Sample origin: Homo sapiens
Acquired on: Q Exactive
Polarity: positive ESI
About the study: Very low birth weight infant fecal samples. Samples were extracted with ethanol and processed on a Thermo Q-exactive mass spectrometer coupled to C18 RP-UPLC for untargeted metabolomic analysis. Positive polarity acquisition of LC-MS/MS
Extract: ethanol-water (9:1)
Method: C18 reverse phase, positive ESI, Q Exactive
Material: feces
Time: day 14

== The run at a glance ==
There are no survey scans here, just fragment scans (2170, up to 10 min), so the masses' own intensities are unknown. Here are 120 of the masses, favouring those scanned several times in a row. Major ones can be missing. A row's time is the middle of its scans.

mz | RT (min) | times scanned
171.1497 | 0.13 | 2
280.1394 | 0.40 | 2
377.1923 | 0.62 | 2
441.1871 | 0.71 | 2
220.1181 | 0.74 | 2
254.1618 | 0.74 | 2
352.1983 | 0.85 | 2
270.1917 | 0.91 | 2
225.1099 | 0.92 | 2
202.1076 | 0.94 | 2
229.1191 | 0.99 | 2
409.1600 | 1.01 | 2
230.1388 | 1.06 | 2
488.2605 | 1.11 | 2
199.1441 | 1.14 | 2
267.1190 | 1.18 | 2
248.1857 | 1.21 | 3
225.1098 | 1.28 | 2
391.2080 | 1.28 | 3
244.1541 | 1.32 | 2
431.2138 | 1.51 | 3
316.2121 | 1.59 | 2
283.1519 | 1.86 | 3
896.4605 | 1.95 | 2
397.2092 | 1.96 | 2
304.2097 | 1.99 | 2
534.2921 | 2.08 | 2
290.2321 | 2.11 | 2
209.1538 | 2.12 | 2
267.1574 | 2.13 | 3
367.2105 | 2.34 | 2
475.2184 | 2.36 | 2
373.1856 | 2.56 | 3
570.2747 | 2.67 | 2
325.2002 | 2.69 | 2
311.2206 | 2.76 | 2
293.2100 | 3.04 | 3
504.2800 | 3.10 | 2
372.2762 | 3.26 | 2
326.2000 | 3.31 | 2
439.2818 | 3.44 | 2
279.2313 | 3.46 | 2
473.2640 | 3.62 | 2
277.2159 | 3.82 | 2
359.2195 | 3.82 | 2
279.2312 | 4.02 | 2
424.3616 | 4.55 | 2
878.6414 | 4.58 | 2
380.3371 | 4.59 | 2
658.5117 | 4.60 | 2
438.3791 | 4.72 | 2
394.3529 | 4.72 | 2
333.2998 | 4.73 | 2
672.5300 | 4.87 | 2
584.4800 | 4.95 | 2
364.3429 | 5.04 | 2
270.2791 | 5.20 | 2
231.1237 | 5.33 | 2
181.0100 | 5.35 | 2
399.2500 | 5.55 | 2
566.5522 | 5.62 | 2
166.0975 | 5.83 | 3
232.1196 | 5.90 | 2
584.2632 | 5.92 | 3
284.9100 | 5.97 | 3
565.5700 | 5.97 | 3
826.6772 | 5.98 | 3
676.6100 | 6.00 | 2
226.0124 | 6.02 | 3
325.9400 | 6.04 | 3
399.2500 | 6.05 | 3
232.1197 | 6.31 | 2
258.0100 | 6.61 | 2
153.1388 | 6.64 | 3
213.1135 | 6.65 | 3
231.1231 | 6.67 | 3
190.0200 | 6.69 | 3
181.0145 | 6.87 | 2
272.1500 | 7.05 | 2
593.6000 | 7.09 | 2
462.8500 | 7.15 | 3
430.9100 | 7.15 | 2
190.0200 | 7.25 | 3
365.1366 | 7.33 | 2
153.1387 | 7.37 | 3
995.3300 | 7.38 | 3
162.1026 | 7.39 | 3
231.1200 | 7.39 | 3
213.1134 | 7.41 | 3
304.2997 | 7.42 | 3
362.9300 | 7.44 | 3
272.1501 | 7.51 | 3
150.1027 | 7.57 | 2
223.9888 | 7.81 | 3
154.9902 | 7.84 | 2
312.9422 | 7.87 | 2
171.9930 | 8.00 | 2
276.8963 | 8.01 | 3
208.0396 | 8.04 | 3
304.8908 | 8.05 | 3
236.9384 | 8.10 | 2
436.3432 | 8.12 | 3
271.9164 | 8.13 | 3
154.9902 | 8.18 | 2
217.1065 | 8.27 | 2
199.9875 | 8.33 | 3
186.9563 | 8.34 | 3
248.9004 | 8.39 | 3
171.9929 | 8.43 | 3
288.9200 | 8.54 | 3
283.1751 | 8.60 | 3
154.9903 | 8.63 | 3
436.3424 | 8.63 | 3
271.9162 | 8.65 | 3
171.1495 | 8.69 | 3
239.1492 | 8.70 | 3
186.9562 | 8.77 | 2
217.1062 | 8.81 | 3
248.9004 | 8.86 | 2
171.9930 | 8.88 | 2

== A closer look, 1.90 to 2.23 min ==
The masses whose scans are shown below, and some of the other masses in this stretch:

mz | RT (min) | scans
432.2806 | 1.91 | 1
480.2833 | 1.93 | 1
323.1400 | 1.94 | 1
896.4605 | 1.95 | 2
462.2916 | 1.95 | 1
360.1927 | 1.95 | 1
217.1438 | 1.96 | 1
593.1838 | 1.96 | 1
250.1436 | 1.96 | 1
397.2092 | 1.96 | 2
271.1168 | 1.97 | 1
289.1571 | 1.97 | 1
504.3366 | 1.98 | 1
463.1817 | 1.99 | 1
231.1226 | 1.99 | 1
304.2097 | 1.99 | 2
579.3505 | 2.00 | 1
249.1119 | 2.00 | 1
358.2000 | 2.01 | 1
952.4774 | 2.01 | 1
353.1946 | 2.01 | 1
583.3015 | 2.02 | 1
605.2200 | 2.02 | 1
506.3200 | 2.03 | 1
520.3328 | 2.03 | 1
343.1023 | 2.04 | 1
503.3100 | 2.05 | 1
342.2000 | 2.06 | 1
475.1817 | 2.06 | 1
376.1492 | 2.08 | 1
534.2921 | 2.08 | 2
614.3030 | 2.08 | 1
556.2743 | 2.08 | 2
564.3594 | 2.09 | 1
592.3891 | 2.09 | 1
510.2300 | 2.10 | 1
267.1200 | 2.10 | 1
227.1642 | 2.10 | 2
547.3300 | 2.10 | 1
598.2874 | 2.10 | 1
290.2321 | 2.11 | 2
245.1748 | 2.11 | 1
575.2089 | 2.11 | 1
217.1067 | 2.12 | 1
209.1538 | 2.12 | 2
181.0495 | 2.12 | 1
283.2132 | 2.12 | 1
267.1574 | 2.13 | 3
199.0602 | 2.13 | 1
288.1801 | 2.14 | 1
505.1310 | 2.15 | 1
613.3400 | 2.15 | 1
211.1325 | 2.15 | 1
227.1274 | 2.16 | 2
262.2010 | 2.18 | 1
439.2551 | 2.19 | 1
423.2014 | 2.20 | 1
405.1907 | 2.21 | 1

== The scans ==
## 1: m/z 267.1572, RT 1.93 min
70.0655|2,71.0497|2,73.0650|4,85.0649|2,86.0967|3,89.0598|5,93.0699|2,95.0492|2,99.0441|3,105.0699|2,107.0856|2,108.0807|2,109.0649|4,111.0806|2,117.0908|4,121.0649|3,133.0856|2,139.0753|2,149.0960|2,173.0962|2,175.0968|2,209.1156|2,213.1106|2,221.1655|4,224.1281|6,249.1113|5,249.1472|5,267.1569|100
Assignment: Neutral losses: H2O to 249.1472. Fragments with one fitting formula: 108.0807 C7H10N+, 107.0856 C8H11+, 105.0699 C8H9+, 93.0699 C7H9+, 89.0598 C4H9O2+, 86.0967 C5H12N+, 73.0650 C4H9O+, 71.0497 C4H7O+, 70.0655 C4H8N+. Possible markers: 89.0598 (polyethylene glycol unit), 86.0967 (leucine or isoleucine immonium), 70.0655 (proline immonium).

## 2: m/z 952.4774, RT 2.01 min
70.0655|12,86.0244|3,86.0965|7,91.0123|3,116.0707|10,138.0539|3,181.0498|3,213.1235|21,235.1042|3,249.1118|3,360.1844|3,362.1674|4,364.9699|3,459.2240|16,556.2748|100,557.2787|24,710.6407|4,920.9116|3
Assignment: Fragments with one fitting formula: 116.0707 C5H10NO2+, 86.0965 C5H12N+, 70.0655 C4H8N+.

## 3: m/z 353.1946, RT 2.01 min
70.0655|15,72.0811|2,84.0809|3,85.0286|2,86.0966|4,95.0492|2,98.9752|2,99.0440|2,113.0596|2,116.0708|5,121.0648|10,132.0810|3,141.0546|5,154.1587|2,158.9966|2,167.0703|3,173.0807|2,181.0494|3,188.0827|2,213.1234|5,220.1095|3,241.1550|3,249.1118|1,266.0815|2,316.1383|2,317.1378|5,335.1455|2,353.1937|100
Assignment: Fragments with one fitting formula: 154.1587 C10H20N+, 132.0810 C9H10N+, 116.0708 C5H10NO2+, 86.0966 C5H12N+, 85.0286 C4H5O2+, 84.0809 C5H10N+, 72.0811 C4H10N+, 70.0655 C4H8N+. Possible markers: 86.0966 (leucine or isoleucine immonium), 84.0809 (lysine or pipecolate immonium), 70.0655 (proline immonium).

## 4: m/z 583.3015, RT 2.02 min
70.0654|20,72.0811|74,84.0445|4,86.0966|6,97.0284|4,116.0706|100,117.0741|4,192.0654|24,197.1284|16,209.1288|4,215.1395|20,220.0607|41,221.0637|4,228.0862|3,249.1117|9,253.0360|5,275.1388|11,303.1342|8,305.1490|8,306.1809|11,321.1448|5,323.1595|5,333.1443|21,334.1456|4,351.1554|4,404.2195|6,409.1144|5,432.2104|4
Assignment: Fragments with one fitting formula: 116.0706 C5H10NO2+, 86.0966 C5H12N+, 72.0811 C4H10N+, 70.0654 C4H8N+. Possible markers: 70.0654 (proline immonium). Ranked ion formulas (unconfirmed): C32H43N2O8+, score 0.10.

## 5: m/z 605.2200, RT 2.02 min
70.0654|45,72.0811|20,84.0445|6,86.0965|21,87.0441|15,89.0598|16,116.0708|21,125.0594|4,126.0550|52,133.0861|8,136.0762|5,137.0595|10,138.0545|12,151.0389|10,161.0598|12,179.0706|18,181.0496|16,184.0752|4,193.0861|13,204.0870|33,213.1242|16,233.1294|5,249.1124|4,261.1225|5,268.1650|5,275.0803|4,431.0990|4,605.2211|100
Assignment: Fragments with one fitting formula: 136.0762 C8H10NO+, 116.0708 C5H10NO2+, 89.0598 C4H9O2+, 87.0441 C4H7O2+, 86.0965 C5H12N+, 84.0445 C4H6NO+, 72.0811 C4H10N+, 70.0654 C4H8N+. Possible markers: 89.0598 (polyethylene glycol unit), 70.0654 (proline immonium). Ranked ion formulas (unconfirmed): C25H37N2O15+, score 0.22.

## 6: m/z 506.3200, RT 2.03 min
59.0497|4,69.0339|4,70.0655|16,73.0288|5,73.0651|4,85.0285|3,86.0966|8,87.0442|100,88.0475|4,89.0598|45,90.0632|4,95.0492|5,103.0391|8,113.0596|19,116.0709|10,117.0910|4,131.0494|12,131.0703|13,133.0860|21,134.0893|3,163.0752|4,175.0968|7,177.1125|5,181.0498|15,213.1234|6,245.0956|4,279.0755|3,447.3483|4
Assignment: Best ion formula, uncertain: C21H48NO12+.
Peaks: 73.0288: C3H5O2+; 87.0442: C4H7O2+; 89.0598: C4H9O2+; 95.0492: C6H7O+; 103.0391: C4H7O3+; 113.0596: C6H9O2+; 131.0494: C9H7O+; 131.0703: C6H11O3+; 133.0860: C6H13O3+; 163.0752: C10H11O2+; 175.0968: C8H15O4+; 177.1125: C8H17O4+; 181.0498: C9H9O4+
Ranked candidates for C21H44O12 [M+NH4]+: OCCOCCOCC(COCCOCCO)(COCCOCCO)COCCOCCO 10%; COC(O)COCCOCCOCCOCCOCCOCCOCCOCCOCCO 5%; something else 85%

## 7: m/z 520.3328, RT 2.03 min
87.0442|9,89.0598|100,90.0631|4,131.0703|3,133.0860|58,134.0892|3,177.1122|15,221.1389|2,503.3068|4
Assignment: Level 2: undecaethylene glycol | C22H46O12 | [M+NH4]+ | OCCOCCOCCOCCOCCOCCOCCOCCOCCOCCOCCO.
Peaks: 87.0442: C4H7O2+; 89.0598: C4H9O2+; 131.0703: C6H11O3+; 133.0860: C6H13O3+; 177.1122: C8H17O4+; 221.1389: C10H21O5+; 503.3068: C22H47O12+ (NH3 lost)

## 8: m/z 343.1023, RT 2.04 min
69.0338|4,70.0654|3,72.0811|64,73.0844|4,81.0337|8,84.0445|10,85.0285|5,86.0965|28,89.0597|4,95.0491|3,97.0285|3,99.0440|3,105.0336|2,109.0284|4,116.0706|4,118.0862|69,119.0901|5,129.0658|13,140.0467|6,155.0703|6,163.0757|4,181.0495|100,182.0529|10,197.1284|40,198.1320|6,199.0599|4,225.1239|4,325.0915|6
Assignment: Neutral losses: C6H10O5 to 181.0495. Fragments with one fitting formula: 129.0658 C5H9N2O2+, 118.0862 C5H12NO2+, 86.0965 C5H12N+, 84.0445 C4H6NO+, 81.0337 C5H5O+, 72.0811 C4H10N+. Possible markers: 86.0965 (leucine or isoleucine immonium). Ranked ion formulas (unconfirmed): C9H20N4O8P+, score 0.11.

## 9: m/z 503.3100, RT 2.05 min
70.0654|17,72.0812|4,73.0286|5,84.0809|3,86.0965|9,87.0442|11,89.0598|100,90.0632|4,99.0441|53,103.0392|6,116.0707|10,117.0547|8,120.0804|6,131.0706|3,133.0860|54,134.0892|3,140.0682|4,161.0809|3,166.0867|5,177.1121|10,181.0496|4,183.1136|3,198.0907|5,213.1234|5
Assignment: Elutes with scan 7, and together they fit one molecule, C22H46O12, as [M+NH4]+ there and [M+H]+ here. From this scan alone: Fragments with one fitting formula: 120.0804 C8H10N+, 117.0547 C5H9O3+, 116.0707 C5H10NO2+, 103.0392 C4H7O3+, 89.0598 C4H9O2+, 87.0442 C4H7O2+, 86.0965 C5H12N+, 73.0286 C3H5O2+, 70.0654 C4H8N+. Possible markers: 89.0598 (polyethylene glycol unit), 70.0654 (proline immonium). Ranked ion formulas (unconfirmed): C28H43N2O6+, score 0.09.

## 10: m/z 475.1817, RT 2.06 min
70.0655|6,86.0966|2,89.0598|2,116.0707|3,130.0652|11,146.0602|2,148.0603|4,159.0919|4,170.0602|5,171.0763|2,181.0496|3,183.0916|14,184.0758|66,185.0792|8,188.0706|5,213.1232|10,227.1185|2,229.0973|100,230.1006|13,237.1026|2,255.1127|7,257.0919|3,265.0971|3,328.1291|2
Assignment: Fragments with one fitting formula: 130.0652 C9H8N+, 70.0655 C4H8N+.

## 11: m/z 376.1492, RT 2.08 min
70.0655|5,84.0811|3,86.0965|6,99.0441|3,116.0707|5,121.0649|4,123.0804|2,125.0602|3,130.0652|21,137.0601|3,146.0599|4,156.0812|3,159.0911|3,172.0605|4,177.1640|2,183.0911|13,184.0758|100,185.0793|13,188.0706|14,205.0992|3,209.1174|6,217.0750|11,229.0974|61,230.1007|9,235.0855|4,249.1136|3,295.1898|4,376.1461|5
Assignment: Fragments with one fitting formula: 130.0652 C9H8N+, 86.0965 C5H12N+, 70.0655 C4H8N+. Possible markers: 130.0652 (indole methylene). Ranked ion formulas (unconfirmed): C18H22N3O6+, score 0.34.

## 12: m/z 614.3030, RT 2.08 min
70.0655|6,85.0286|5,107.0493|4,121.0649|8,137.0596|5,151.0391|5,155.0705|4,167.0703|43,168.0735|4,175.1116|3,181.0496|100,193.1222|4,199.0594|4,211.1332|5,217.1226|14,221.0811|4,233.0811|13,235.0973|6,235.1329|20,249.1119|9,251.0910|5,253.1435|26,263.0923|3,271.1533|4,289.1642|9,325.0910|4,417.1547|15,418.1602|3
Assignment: Tentatively CC(CC=CCC(C)C(CC(=O)O)OC1OC(COC2OC(C)C(O)C(O)C2O)C(O)C(O)C1O)C(O)CC(=O)O or a related isomer (C26H44O15, [M+NH4]+).
Peaks: 85.0286: C4H5O2+; 121.0649: C8H9O+; 137.0596: C8H9O2+; 151.0391: C8H7O3+; 167.0703: C9H11O3+; 181.0496: C9H9O4+; 199.0594: C9H11O5+; 211.1332: C12H19O3+; 217.1226: C14H17O2+; 233.0811: C13H13O4+; 235.0973: C13H15O4+; 235.1329: C14H19O3+; 249.1119: C14H17O4+; 251.0910: C13H15O5+; 253.1435: C14H21O4+; 289.1642: C14H25O6+
Ranked candidates for C26H44O15 [M+NH4]+: CC(CC=CCC(C)C(CC(=O)O)OC1OC(COC2OC(C)C(O)C(O)C2O)C(O)C(O)C1O)C(O)CC(=O)O 12%; something else 88%

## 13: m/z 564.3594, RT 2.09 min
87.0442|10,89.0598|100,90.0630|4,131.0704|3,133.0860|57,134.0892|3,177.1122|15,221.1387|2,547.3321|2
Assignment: Putatively dodecaethylene glycol (C24H50O13, [M+NH4]+): OCCOCCOCCOCCOCCOCCOCCOCCOCCOCCOCCOCCO.
Peaks: 87.0442: C4H7O2+; 89.0598: C4H9O2+; 131.0704: C6H11O3+; 133.0860: C6H13O3+; 177.1122: C8H17O4+; 221.1387: C10H21O5+; 547.3321: C24H51O13+ (NH3 lost)

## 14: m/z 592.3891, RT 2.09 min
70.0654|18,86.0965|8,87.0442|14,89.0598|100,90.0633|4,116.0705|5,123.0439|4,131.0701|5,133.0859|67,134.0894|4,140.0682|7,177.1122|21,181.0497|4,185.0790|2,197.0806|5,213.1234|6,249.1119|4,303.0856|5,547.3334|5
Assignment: C26H58NO13+; most likely C26H54O13 as [M+NH4]+. No structure assigned. Class: Organooxygen compounds.
Peaks: 87.0442: C4H7O2+; 89.0598: C4H9O2+; 131.0701: C6H11O3+; 133.0859: C6H13O3+; 177.1122: C8H17O4+; 181.0497: C9H9O4+; 197.0806: C10H13O4+; 547.3334: C24H51O13+ (C2H7N lost)

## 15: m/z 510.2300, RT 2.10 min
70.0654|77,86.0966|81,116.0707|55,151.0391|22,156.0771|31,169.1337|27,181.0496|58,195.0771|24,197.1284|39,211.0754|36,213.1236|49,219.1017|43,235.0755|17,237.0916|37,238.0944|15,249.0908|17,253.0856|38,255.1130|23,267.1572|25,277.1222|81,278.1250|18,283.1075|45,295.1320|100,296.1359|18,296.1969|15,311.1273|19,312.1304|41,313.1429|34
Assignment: Best ion formula, uncertain: C25H36NO10+. This scan alone may not settle the call.
Peaks: 151.0391: C8H7O3+; 181.0496: C9H9O4+; 211.0754: C14H11O2+; 219.1017: C13H15O3+; 235.0755: C16H11O2+; 237.0916: C16H13O2+; 249.0908: C17H13O2+; 253.0856: C16H13O3+; 277.1222: C19H17O2+; 296.1969: C17H28O4+•; 312.1304: C11H22NO9+ (C14H14O lost); 313.1429: C19H21O4+ (C6H15NO6 lost)

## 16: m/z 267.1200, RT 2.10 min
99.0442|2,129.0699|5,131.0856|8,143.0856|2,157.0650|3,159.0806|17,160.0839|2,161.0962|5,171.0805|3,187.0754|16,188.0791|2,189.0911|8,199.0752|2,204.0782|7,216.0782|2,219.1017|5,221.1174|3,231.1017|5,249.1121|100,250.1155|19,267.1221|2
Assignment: Best ion formula, uncertain: C12H20NaO5+. This ion alone may not settle the call.

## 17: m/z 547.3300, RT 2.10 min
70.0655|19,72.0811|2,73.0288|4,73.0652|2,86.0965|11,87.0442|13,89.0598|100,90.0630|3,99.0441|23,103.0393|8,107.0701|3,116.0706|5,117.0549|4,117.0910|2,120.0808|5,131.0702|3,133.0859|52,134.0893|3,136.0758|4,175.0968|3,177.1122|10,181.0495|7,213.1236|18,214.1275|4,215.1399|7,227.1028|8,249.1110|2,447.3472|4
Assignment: Appears at about the same time as scan 13, and the two masses fit one molecule, C24H50O13, as [M+NH4]+ there and [M+H]+ here. Going by this scan only: Fragments with one fitting formula: 116.0706 C5H10NO2+, 103.0393 C4H7O3+, 89.0598 C4H9O2+, 87.0442 C4H7O2+, 86.0965 C5H12N+, 70.0655 C4H8N+. Possible markers: 89.0598 (polyethylene glycol unit), 70.0655 (proline immonium).

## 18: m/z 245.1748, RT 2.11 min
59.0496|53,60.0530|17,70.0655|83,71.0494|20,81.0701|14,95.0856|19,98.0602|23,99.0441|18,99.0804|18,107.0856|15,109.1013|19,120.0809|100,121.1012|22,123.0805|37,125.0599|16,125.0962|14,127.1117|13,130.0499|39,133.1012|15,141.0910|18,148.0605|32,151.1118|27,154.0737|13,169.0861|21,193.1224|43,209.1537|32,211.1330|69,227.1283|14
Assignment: Neutral losses: 2 H2O to 209.1537. Fragments with one fitting formula: 120.0809 C8H10N+, 109.1013 C8H13+, 95.0856 C7H11+, 81.0701 C6H9+, 71.0494 C4H7O+, 70.0655 C4H8N+, 59.0496 C3H7O+. Possible markers: 120.0809 (phenylalanine immonium), 70.0655 (proline immonium).

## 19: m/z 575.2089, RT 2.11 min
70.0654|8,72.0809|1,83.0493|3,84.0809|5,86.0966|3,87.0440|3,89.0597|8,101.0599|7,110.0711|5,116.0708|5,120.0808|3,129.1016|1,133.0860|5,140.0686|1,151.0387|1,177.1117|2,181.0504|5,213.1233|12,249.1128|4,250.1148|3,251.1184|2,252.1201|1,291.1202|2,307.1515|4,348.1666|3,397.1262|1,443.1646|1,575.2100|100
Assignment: Fragments with one fitting formula: 120.0808 C8H10N+, 116.0708 C5H10NO2+, 110.0711 C5H8N3+, 89.0597 C4H9O2+, 87.0440 C4H7O2+, 86.0966 C5H12N+, 84.0809 C5H10N+, 83.0493 C5H7O+, 72.0809 C4H10N+, 70.0654 C4H8N+. Possible markers: 120.0808 (phenylalanine immonium), 110.0711 (histidine immonium), 89.0597 (polyethylene glycol unit).

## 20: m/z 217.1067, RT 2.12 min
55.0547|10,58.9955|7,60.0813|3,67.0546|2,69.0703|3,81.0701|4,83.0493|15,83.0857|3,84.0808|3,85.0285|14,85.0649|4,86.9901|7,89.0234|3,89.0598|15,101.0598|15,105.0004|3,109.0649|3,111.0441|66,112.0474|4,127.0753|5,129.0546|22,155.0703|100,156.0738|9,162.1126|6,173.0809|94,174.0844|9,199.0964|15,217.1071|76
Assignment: [M+H]+ of C10H16O5; best candidate, uncertain: Lactone G (AA-DEG), O=C1CCCCC(=O)OCCOCCO1.
Peaks: 55.0547: C4H7+ (C6H10O5 lost); 83.0493: C5H7O+ (C5H10O4 lost); 85.0285: C4H5O2+ (C6H12O3 lost); 85.0649: C5H9O+ (C5H8O4 lost); 89.0598: C4H9O2+ (C6H8O3 lost); 101.0598: C5H9O2+ (C5H8O3 lost); 111.0441: C6H7O2+ (C4H10O3 lost); 127.0753: C7H11O2+ (C3H6O3 lost); 129.0546: C6H9O3+ (C4H8O2 lost); 155.0703: C8H11O3+ (C2H6O2 lost); 173.0809: C8H13O4+ (C2H4O lost); 199.0964: C10H15O4+ (H2O lost); 217.1071: C10H17O5+ precursor
Ranked candidates for C10H16O5 [M+H]+: Lactone G (AA-DEG), O=C1CCCCC(=O)OCCOCCO1 62%; something else 38%

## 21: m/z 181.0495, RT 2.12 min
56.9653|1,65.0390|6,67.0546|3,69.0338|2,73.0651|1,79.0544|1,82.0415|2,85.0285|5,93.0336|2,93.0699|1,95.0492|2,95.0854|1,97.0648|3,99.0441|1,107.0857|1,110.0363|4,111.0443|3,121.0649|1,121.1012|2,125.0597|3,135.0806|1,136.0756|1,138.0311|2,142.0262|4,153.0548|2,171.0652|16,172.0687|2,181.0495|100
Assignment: [M+H-H2O]+ of C9H10O5; best candidate, uncertain: Syringic acid, COc1cc(C(=O)O)cc(OC)c1O.
Peaks: 65.0390: C5H5+ (C4H4O4 lost); 67.0546: C5H7+ (C4H2O4 lost); 69.0338: C4H5O+ (C5H4O3 lost); 79.0544: C6H7+ (C3H2O4 lost); 85.0285: C4H5O2+ (C5H4O2 lost); 93.0336: C6H5O+ (C3H4O3 lost); 93.0699: C7H9+ (C2O4 lost); 95.0492: C6H7O+ (C3H2O3 lost); 97.0648: C6H9O+ (C3O3 lost); 99.0441: C5H7O2+ (C4H2O2 lost); 110.0363: C6H6O2+•; 111.0443: C6H7O2+ (C3H2O2 lost); 125.0597: C7H9O2+ (C2O2 lost); 138.0311: C7H6O3+•; 142.0262: C6H6O4+•; 153.0548: C8H9O3+ (CO lost); 181.0495: C9H9O4+ precursor
Ranked candidates for C9H10O5 [M+H-H2O]+: Syringic acid, COc1cc(C(=O)O)cc(OC)c1O 57%; 3-Hydroxy-4,5-dimethoxybenzoic acid, COc1cc(C(=O)O)cc(O)c1OC 5%; something else 38%

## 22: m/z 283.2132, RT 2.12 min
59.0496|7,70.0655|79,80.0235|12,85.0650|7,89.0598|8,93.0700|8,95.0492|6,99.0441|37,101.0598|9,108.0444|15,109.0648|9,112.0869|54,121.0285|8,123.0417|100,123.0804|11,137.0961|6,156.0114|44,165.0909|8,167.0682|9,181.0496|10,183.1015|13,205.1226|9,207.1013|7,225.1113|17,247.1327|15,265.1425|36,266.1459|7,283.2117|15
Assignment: Fragments with one fitting formula: 93.0700 C7H9+, 80.0235 C3H2N3+, 70.0655 C4H8N+, 59.0496 C3H7O+. Possible markers: 70.0655 (proline immonium).

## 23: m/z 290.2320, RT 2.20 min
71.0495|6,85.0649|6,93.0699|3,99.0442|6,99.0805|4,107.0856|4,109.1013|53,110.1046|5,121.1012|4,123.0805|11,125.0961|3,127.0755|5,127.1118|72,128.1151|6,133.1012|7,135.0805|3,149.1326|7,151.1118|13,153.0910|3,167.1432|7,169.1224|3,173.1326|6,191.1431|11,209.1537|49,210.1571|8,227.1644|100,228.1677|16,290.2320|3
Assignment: C15H32NO4+; most likely C15H28O4 as [M+NH4]+. No structure assigned.
Peaks: 71.0495: C4H7O+; 85.0649: C5H9O+; 99.0442: C5H7O2+; 109.1013: C8H13+; 123.0805: C8H11O+; 127.0755: C7H11O2+; 127.1118: C8H15O+ (C7H17NO3 lost); 133.1012: C10H13+; 149.1326: C11H17+; 151.1118: C10H15O+; 173.1326: C13H17+; 191.1431: C13H19O+; 209.1537: C13H21O2+; 227.1644: C13H23O3+; 290.2320: C15H32NO4+ precursor

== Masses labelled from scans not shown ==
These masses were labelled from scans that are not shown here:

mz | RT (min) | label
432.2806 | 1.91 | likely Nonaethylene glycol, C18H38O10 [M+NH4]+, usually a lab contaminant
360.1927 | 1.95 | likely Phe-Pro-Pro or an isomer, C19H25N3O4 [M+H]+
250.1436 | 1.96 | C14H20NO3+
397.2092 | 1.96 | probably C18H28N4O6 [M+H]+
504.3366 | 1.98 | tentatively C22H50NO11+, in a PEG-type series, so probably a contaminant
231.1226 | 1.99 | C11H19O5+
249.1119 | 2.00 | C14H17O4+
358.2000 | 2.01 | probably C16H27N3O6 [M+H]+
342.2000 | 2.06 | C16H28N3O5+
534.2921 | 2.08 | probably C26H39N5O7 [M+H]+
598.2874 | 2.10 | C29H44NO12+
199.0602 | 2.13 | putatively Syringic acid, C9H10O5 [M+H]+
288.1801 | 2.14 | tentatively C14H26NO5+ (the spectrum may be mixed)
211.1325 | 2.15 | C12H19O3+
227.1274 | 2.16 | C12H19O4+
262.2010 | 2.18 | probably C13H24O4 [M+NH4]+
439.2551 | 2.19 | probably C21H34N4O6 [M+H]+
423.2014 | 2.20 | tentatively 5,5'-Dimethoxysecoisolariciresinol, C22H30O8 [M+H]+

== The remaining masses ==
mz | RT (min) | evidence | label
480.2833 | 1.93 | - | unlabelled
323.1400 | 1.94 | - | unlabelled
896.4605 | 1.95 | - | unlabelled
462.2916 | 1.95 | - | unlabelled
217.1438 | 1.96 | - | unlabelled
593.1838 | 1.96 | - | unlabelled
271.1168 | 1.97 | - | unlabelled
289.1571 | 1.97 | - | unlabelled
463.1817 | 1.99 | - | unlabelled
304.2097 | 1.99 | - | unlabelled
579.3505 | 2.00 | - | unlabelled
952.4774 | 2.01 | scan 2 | unlabelled
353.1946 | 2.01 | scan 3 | unlabelled
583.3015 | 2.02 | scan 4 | unlabelled
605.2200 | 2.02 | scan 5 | unlabelled
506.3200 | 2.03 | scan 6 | tentatively C21H48NO12+
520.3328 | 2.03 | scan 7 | putatively undecaethylene glycol, C22H46O12 [M+NH4]+, usually a lab contaminant
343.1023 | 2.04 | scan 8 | unlabelled
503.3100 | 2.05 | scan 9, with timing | probably [M+H]+ of the molecule that gives 520.3328 (putatively undecaethylene glycol), usually a lab contaminant
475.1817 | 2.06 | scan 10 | unlabelled
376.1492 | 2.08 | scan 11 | unlabelled
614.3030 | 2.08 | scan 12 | tentatively CC(CC=CCC(C)C(CC(=O)O)OC1OC(COC2OC(C)C(O)C(O)C2O)C(O)C(O)C1O)C(O)CC(=O)O or an isomer, C26H44O15 [M+NH4]+
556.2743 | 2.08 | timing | probably [M+Na]+ of the molecule that gives 534.2921 (C26H39N5O7)
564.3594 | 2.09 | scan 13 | putatively dodecaethylene glycol, C24H50O13 [M+NH4]+, usually a lab contaminant
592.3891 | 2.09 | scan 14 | probably C26H54O13 [M+NH4]+
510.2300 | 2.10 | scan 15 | tentatively C25H36NO10+
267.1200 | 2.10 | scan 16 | tentatively C12H20NaO5+
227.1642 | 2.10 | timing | probably [M+H-H2O]+ of the molecule that gives 262.2010 (C13H24O4)
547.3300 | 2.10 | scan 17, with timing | probably [M+H]+ of the molecule that gives 564.3594 (putatively dodecaethylene glycol), usually a lab contaminant
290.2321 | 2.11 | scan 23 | probably C15H28O4 [M+NH4]+
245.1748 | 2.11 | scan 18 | unlabelled
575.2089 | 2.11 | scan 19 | unlabelled
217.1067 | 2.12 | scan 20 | tentatively Lactone G (AA-DEG), C10H16O5 [M+H]+, usually a lab contaminant
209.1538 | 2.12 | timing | probably [M+H-2H2O]+ of the molecule that gives 262.2010 (C13H24O4)
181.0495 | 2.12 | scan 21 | tentatively Syringic acid, C9H10O5 [M+H-H2O]+
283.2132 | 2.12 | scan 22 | unlabelled
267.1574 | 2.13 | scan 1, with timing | probably [M+Na]+ of the molecule that gives 262.2010 (C13H24O4)
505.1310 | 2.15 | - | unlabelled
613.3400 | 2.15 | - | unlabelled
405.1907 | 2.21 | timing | probably [M+H-H2O]+ of the molecule that gives 423.2014 (tentatively 5,5'-Dimethoxysecoisolariciresinol)

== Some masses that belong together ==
- At 2.03 min, 2 masses probably come from one molecule, putatively undecaethylene glycol (C22H46O12), usually a lab contaminant: 520.3328 [M+NH4]+ and 503.3100 [M+H]+.
- At 2.08 min, 2 masses probably come from one molecule, C26H39N5O7: 534.2921 [M+H]+ and 556.2743 [M+Na]+.
- At 2.09 min, 2 masses probably come from one molecule, putatively dodecaethylene glycol (C24H50O13), usually a lab contaminant: 564.3594 [M+NH4]+ and 547.3300 [M+H]+.
- At 2.18 min, 4 masses probably come from one molecule, C13H24O4: 262.2010 [M+NH4]+, 267.1574 [M+Na]+, 227.1642 [M+H-H2O]+ and 209.1538 [M+H-2H2O]+.
- At 2.20 min, 2 masses probably come from one molecule, tentatively 5,5'-Dimethoxysecoisolariciresinol (C22H30O8): 423.2014 [M+H]+ and 405.1907 [M+H-H2O]+.